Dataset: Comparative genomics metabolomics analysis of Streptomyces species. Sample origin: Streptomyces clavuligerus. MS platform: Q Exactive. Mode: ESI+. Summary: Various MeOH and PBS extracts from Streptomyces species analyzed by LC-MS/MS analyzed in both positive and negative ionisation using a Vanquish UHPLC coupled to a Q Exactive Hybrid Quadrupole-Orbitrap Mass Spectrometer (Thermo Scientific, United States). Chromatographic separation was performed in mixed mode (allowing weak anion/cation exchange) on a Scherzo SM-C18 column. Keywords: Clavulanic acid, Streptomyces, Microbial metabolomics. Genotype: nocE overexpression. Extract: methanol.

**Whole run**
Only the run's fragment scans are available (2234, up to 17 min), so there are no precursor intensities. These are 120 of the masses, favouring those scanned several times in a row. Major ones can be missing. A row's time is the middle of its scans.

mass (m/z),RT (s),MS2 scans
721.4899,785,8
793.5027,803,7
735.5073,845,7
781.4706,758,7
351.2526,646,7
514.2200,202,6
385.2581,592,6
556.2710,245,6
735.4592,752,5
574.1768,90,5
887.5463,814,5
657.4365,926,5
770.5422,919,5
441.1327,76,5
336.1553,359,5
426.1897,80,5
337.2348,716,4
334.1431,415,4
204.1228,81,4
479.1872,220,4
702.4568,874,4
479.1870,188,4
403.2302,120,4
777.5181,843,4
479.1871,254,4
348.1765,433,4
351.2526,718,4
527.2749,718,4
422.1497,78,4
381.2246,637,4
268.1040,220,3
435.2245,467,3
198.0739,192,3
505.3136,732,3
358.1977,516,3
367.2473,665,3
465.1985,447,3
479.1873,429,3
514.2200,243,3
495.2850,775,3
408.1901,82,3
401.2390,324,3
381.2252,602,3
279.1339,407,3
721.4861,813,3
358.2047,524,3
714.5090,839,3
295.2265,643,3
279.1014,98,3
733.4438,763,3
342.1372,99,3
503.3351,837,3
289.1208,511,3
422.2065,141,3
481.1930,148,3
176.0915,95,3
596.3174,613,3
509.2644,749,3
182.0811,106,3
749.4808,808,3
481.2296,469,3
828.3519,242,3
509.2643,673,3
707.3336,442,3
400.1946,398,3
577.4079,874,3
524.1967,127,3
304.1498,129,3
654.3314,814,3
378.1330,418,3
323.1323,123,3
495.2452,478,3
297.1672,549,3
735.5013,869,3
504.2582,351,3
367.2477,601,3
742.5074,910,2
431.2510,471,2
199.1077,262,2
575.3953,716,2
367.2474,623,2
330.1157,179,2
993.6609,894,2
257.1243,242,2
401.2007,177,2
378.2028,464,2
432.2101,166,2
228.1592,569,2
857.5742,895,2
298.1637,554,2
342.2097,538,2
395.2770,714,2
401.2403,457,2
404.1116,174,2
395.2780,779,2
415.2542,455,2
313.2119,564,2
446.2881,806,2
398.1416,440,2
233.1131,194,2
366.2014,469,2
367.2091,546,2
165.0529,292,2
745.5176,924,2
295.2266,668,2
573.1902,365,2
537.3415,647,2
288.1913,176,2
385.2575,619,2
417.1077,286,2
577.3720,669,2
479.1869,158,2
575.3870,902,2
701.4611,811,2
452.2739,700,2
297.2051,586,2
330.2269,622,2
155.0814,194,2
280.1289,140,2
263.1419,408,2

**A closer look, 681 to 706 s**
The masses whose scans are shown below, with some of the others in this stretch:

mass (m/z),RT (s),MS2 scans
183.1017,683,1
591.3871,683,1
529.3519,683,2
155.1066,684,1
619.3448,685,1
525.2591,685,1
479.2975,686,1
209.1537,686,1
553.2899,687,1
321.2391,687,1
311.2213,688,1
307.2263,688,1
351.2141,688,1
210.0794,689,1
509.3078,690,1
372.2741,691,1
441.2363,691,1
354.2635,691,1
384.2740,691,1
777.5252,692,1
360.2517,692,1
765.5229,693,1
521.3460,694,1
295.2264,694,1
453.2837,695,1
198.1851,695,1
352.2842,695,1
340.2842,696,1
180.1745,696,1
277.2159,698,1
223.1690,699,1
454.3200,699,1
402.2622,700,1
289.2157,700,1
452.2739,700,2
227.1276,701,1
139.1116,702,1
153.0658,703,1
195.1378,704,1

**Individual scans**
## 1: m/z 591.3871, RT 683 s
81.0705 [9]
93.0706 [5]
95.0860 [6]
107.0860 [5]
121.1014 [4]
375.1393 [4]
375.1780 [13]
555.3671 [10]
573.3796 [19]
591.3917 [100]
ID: Mass differences fit 2 H2O to 555.3671. Fragments with one fitting formula: 121.1014 C9H13+, 107.0860 C8H11+, 95.0860 C7H11+, 93.0706 C7H9+, 81.0705 C6H9+. No confident formula. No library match.

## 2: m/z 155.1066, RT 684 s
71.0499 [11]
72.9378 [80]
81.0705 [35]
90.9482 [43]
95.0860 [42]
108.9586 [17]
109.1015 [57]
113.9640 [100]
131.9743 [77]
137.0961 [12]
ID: Mass differences fit H2O to 137.0961, CH2O2 to 109.1015, C2H4O2 to 95.0860. Fragments: 137.0961 C9H13O+, 109.1015 C8H13+, 95.0860 C7H11+, 81.0705 C6H9+. Likely formula C9H14O2 ([M+H]+, ion C9H15O2+). Much of the strong signal is not assigned to this ion.

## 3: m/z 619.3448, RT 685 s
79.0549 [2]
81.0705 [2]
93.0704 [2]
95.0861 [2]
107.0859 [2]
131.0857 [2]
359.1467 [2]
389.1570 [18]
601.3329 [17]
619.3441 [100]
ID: Ion formula probably C32H52NaO10+. Confidence 0.83.

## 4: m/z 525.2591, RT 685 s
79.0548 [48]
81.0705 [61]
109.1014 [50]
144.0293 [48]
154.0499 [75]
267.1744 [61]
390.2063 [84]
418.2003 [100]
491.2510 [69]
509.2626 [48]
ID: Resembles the [M+H]+ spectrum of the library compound (CC(=O)C1C(C)CC2C1C=CC1C3CC=CC(=O)NCCC(O)c4[nH]c(O)c(c4O)C(=O)C=CC3CC12, m/z 509.2646); the precursor differs by +O. So [M+H]+ of C29H36N2O7. The formula is firmer than the structure.

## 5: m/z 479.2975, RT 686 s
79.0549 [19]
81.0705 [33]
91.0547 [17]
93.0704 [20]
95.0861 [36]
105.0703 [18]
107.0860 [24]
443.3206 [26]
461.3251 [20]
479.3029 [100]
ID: Mass differences fit HCl to 443.3206. Fragments with one fitting formula: 107.0860 C8H11+, 95.0861 C7H11+, 93.0704 C7H9+, 81.0705 C6H9+, 79.0549 C6H7+. No confident formula. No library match.

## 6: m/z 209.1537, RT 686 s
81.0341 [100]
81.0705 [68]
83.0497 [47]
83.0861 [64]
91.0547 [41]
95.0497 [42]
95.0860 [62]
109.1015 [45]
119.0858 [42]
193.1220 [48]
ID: Fragments with one fitting formula: 95.0860 C7H11+, 83.0861 C6H11+, 83.0497 C5H7O+, 81.0705 C6H9+, 81.0341 C5H5O+. No confident formula. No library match.

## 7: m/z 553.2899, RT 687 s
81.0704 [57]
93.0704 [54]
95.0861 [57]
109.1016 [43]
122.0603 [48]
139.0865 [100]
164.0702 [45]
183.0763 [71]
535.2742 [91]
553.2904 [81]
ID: Ion formula probably C31H41N2O7+. Confidence 0.88.

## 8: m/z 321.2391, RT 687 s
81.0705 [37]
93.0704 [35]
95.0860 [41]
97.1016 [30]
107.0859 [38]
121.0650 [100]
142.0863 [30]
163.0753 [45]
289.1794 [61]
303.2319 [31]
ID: Ion formula probably C18H34NaO3+. The call may need more than this one scan. Confidence 0.67.

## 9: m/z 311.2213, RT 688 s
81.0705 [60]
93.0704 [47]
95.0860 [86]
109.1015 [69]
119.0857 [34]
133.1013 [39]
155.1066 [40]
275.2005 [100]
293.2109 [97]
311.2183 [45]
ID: The ion is C18H31O4+. Confidence 1.00.

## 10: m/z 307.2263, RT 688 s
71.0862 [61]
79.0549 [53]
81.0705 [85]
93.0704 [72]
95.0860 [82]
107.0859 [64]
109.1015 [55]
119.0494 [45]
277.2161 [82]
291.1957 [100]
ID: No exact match. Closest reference: FA 18:4 ([M+H]+ 277.2162), shifted by +30.0106 (+CH2O). Formula C19H30O3, [M+H]+. Treat the relationship as a lead only.

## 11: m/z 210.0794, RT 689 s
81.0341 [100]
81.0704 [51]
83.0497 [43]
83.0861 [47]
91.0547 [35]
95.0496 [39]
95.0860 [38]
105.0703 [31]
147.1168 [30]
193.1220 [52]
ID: [M+H]+ of C7H15NO4S; a weak lead is 3[N-Morpholino]propane sulfonic acid, O=S(=O)(O)CCCN1CCOCC1 or something close to it. A better scan would help confirm this. Confidence 0.64.
Structure candidates, most likely first:
3[N-Morpholino]propane sulfonic acid, O=S(=O)(O)CCCN1CCOCC1 as [M+H]+ 0.21
3-[bis(2-hydroxyethyl)amino]propane-1-sulfonic acid, O=S(=O)(O)CCCN(CCO)CCO as [M+H-H2O]+ 0.06
something else 0.73

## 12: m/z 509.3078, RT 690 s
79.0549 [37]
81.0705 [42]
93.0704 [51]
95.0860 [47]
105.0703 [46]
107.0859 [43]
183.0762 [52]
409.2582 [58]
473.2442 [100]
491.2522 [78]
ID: Fragments with one fitting formula: 107.0859 C8H11+, 105.0703 C8H9+, 95.0860 C7H11+, 93.0704 C7H9+, 81.0705 C6H9+. No confident formula. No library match.

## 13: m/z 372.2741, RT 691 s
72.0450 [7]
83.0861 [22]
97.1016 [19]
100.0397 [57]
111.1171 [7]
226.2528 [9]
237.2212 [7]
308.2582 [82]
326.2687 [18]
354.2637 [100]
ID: Likely formula C20H37NO5 ([M+H]+, ion C20H38NO5+). Confidence 0.99.
Structure candidates for C20H37NO5 [M+H]+, most likely first:
CCCCCCCCCCCCCCC(NC(=O)CCC(=O)O)C(=O)O (in silico) 0.18
something else 0.82

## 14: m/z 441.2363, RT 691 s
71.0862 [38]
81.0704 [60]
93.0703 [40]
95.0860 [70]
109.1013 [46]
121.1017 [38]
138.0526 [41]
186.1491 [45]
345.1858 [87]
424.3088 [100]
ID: Fragments with one fitting formula: 121.1017 C9H13+, 109.1013 C8H13+, 95.0860 C7H11+, 93.0703 C7H9+, 81.0704 C6H9+. No confident formula. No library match.

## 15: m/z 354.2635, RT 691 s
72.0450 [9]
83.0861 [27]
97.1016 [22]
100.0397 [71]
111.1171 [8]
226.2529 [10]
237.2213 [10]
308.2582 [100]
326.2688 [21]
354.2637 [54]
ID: Elutes with scan 13, and together they fit one molecule, C20H37NO5, as [M+H]+ there and [M+H-H2O]+ here. So this ion is probably C20H36NO4+.

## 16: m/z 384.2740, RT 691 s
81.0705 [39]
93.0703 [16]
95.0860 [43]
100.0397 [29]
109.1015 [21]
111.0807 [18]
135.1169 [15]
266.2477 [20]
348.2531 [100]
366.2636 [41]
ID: The ion is C21H38NO5+. Confidence 1.00.

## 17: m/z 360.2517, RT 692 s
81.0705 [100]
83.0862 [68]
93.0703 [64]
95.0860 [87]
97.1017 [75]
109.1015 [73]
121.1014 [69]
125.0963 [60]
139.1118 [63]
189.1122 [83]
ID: Fragments with one fitting formula: 121.1014 C9H13+, 109.1015 C8H13+, 97.1017 C7H13+, 95.0860 C7H11+, 81.0705 C6H9+. No confident formula. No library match.

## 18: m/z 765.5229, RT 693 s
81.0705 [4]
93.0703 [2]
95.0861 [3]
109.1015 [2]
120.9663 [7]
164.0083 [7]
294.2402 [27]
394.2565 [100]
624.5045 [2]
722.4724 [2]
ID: Appears at about the same time as scan 13, and the two masses fit one molecule, C20H37NO5, as [M+H]+ there and [2M+Na]+ here. The ion is then C40H74N2NaO10+.

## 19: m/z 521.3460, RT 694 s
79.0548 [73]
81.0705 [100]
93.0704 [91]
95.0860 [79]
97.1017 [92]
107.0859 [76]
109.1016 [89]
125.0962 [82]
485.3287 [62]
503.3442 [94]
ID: Ion formula probably C30H49O7+. A better scan would help confirm this. Confidence 0.84.

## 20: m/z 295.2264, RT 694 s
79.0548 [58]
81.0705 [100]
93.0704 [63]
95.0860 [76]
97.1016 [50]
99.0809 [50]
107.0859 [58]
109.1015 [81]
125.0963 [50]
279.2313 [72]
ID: Fragment formulas: 109.1015 C8H13+, 107.0859 C8H11+, 95.0860 C7H11+, 93.0704 C7H9+, 81.0705 C6H9+, 79.0548 C6H7+. Tentative: FA 18:3;O (C18H30O3, [M+H]+). Class: fatty acid.

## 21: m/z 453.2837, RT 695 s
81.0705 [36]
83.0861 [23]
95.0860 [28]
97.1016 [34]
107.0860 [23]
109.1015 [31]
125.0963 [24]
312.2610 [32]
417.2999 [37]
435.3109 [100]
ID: Fragments with one fitting formula: 125.0963 C8H13O+, 109.1015 C8H13+, 97.1016 C7H13+, 95.0860 C7H11+, 81.0705 C6H9+. No confident formula. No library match.

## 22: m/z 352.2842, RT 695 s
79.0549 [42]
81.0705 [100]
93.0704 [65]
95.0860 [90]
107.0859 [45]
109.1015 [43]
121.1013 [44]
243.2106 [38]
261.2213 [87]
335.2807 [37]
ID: Mass differences fit C3H9NO2 to 261.2213. The ion is C21H38NO3+. Confidence 0.98.

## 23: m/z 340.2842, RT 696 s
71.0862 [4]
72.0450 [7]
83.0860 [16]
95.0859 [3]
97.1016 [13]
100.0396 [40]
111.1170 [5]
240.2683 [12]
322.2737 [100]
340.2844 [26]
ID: Likely formula C20H37NO3 ([M+H]+, ion C20H38NO3+). Confidence 0.89. Class: Fatty Acyls.
Structure candidates for C20H37NO3 [M+H]+, most likely first:
CCCCCCC=CCCCCCCCCNC(=O)CCC(=O)O (in silico) 0.20
something else 0.80

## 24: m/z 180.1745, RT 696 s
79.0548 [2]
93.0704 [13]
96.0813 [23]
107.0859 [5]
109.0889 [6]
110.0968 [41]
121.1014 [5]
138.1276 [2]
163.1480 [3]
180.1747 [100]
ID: Assigned product ions: 121.1014 C9H13+, 110.0968 C7H12N+, 96.0813 C6H10N+, 93.0704 C7H9+. Likely formula C12H21N ([M+H]+, ion C12H22N+). Confidence 0.80.

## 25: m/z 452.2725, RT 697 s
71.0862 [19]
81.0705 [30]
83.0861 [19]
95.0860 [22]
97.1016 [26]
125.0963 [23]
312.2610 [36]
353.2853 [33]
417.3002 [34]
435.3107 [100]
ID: Fragments with one fitting formula: 125.0963 C8H13O+, 97.1016 C7H13+, 95.0860 C7H11+, 83.0861 C6H11+, 81.0705 C6H9+. No confident formula. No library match.

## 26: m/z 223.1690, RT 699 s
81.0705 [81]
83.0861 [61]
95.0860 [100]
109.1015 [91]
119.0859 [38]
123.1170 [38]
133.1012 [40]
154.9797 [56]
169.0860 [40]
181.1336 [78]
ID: Likely formula C14H22O2 ([M+H]+, ion C14H23O2+). Confidence 0.85.
Structure candidates for C14H22O2 [M+H]+, most likely first:
2,5-Di-tert-butylhydroquinone, CC(C)(C)c1cc(O)c(C(C)(C)C)cc1O 0.36
something else 0.64

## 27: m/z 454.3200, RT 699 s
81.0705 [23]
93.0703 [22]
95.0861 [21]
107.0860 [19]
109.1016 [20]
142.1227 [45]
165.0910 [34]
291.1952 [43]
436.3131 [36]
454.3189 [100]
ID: Fragments with one fitting formula: 142.1227 C8H16NO+, 109.1016 C8H13+, 95.0861 C7H11+, 93.0703 C7H9+, 81.0705 C6H9+. No confident formula. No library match.

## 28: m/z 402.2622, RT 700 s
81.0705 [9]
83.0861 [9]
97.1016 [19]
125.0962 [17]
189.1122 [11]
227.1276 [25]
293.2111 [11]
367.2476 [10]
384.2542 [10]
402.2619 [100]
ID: Fragments with one fitting formula: 125.0962 C8H13O+, 97.1016 C7H13+, 83.0861 C6H11+, 81.0705 C6H9+. Ranked ion formulas (unconfirmed): C24H36NO4+, score 0.80. The first would be C24H35NO4 as [M+H]+. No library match.

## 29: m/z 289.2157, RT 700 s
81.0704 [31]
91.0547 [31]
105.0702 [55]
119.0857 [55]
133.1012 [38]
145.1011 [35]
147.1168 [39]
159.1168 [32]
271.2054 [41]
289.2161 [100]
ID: Peaks explained: 271.2054 C19H27O+, 119.0857 C9H11+, 105.0702 C8H9+. The ion is C19H29O2+. Confidence 1.00.

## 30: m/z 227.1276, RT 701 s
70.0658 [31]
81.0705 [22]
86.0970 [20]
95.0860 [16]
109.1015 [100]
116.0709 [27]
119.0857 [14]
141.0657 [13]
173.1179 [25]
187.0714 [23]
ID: Mass differences fit C5H8O4 to 95.0860, C6H10O4 to 81.0705. Fragments with one fitting formula: 173.1179 C9H17O3+, 109.1015 C8H13+, 86.0970 C5H12N+, 81.0705 C6H9+, 70.0658 C4H8N+. Possible markers: 86.0970 (leucine or isoleucine immonium), 70.0658 (proline immonium). No confident formula. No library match.

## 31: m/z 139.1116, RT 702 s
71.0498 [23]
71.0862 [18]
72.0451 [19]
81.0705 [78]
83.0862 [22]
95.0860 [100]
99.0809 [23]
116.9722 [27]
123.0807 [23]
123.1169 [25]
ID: The ion is C9H15O+. Confidence 0.99.

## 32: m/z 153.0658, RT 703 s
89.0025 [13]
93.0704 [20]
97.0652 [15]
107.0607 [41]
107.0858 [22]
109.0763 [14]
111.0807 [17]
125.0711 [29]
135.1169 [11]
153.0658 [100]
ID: Mass differences fit CO to 125.0711, CO2 to 109.0763, CH2O2 to 107.0607. Peaks explained: 125.0711 C6H9N2O+, 107.0607 C6H7N2+, 97.0652 C6H9O+. Likely formula C7H8N2O2 ([M+H]+, ion C7H9N2O2+). Confidence 0.90.

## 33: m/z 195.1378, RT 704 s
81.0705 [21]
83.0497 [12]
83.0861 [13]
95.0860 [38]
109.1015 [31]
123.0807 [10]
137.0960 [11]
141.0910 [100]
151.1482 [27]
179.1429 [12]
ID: The ion is C12H19O2+. Confidence 1.00.

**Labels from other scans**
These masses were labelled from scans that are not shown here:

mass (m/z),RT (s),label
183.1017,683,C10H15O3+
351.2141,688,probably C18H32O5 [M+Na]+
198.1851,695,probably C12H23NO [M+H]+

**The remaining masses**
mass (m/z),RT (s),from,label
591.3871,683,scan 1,unknown
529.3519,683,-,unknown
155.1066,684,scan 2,probably C9H14O2 [M+H]+ (the spectrum may be mixed)
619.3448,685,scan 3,tentatively C32H52NaO10+
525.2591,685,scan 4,probably C29H36N2O7 [M+H]+
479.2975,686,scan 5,unknown
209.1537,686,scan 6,unknown
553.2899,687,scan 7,tentatively C31H41N2O7+
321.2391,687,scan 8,tentatively C18H34NaO3+
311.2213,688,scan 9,C18H31O4+
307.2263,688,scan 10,probably C19H30O3 [M+H]+
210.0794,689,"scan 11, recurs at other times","tentatively 3[N-Morpholino]propane sulfonic acid or an isomer, C7H15NO4S [M+H]+, usually a lab contaminant (perhaps background, or a peak's tail)"
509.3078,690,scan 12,unknown
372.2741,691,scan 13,probably C20H37NO5 [M+H]+
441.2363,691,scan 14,unknown
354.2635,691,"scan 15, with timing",probably [M+H-H2O]+ of the molecule that gives 372.2741 (C20H37NO5)
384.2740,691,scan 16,C21H38NO5+
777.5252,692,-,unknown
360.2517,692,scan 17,unknown
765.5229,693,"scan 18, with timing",probably [2M+Na]+ of the molecule that gives 372.2741 (C20H37NO5)
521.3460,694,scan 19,tentatively C30H49O7+
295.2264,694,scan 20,"tentatively FA 18:3;O or an isomer, C18H30O3 [M+H]+"
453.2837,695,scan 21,unknown
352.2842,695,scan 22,C21H38NO3+
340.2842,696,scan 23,probably C20H37NO3 [M+H]+
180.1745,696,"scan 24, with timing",probably [M+H-H2O]+ of the molecule that gives 198.1851 (C12H23NO)
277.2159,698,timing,probably [M+H-H2O]+ of the molecule that gives 295.2264 (tentatively FA 18:3;O or an isomer)
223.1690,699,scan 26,probably C14H22O2 [M+H]+
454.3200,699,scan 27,unknown
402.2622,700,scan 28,unknown
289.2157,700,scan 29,C19H29O2+
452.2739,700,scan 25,unknown
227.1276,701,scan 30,unknown
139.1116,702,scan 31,C9H15O+
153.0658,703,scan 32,probably C7H8N2O2 [M+H]+
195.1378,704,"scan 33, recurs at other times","C12H19O2+ (perhaps background, or a peak's tail)"

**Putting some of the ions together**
- At 691 s, 3 masses probably come from one molecule, C20H37NO5: 372.2741 [M+H]+, 354.2635 [M+H-H2O]+ and 765.5229 [2M+Na]+.
- At 694 s, 2 masses probably come from one molecule, tentatively FA 18:3;O or an isomer (C18H30O3): 295.2264 [M+H]+ and 277.2159 [M+H-H2O]+.
- At 695 s, 2 masses probably come from one molecule, C12H23NO: 198.1851 [M+H]+ and 180.1745 [M+H-H2O]+.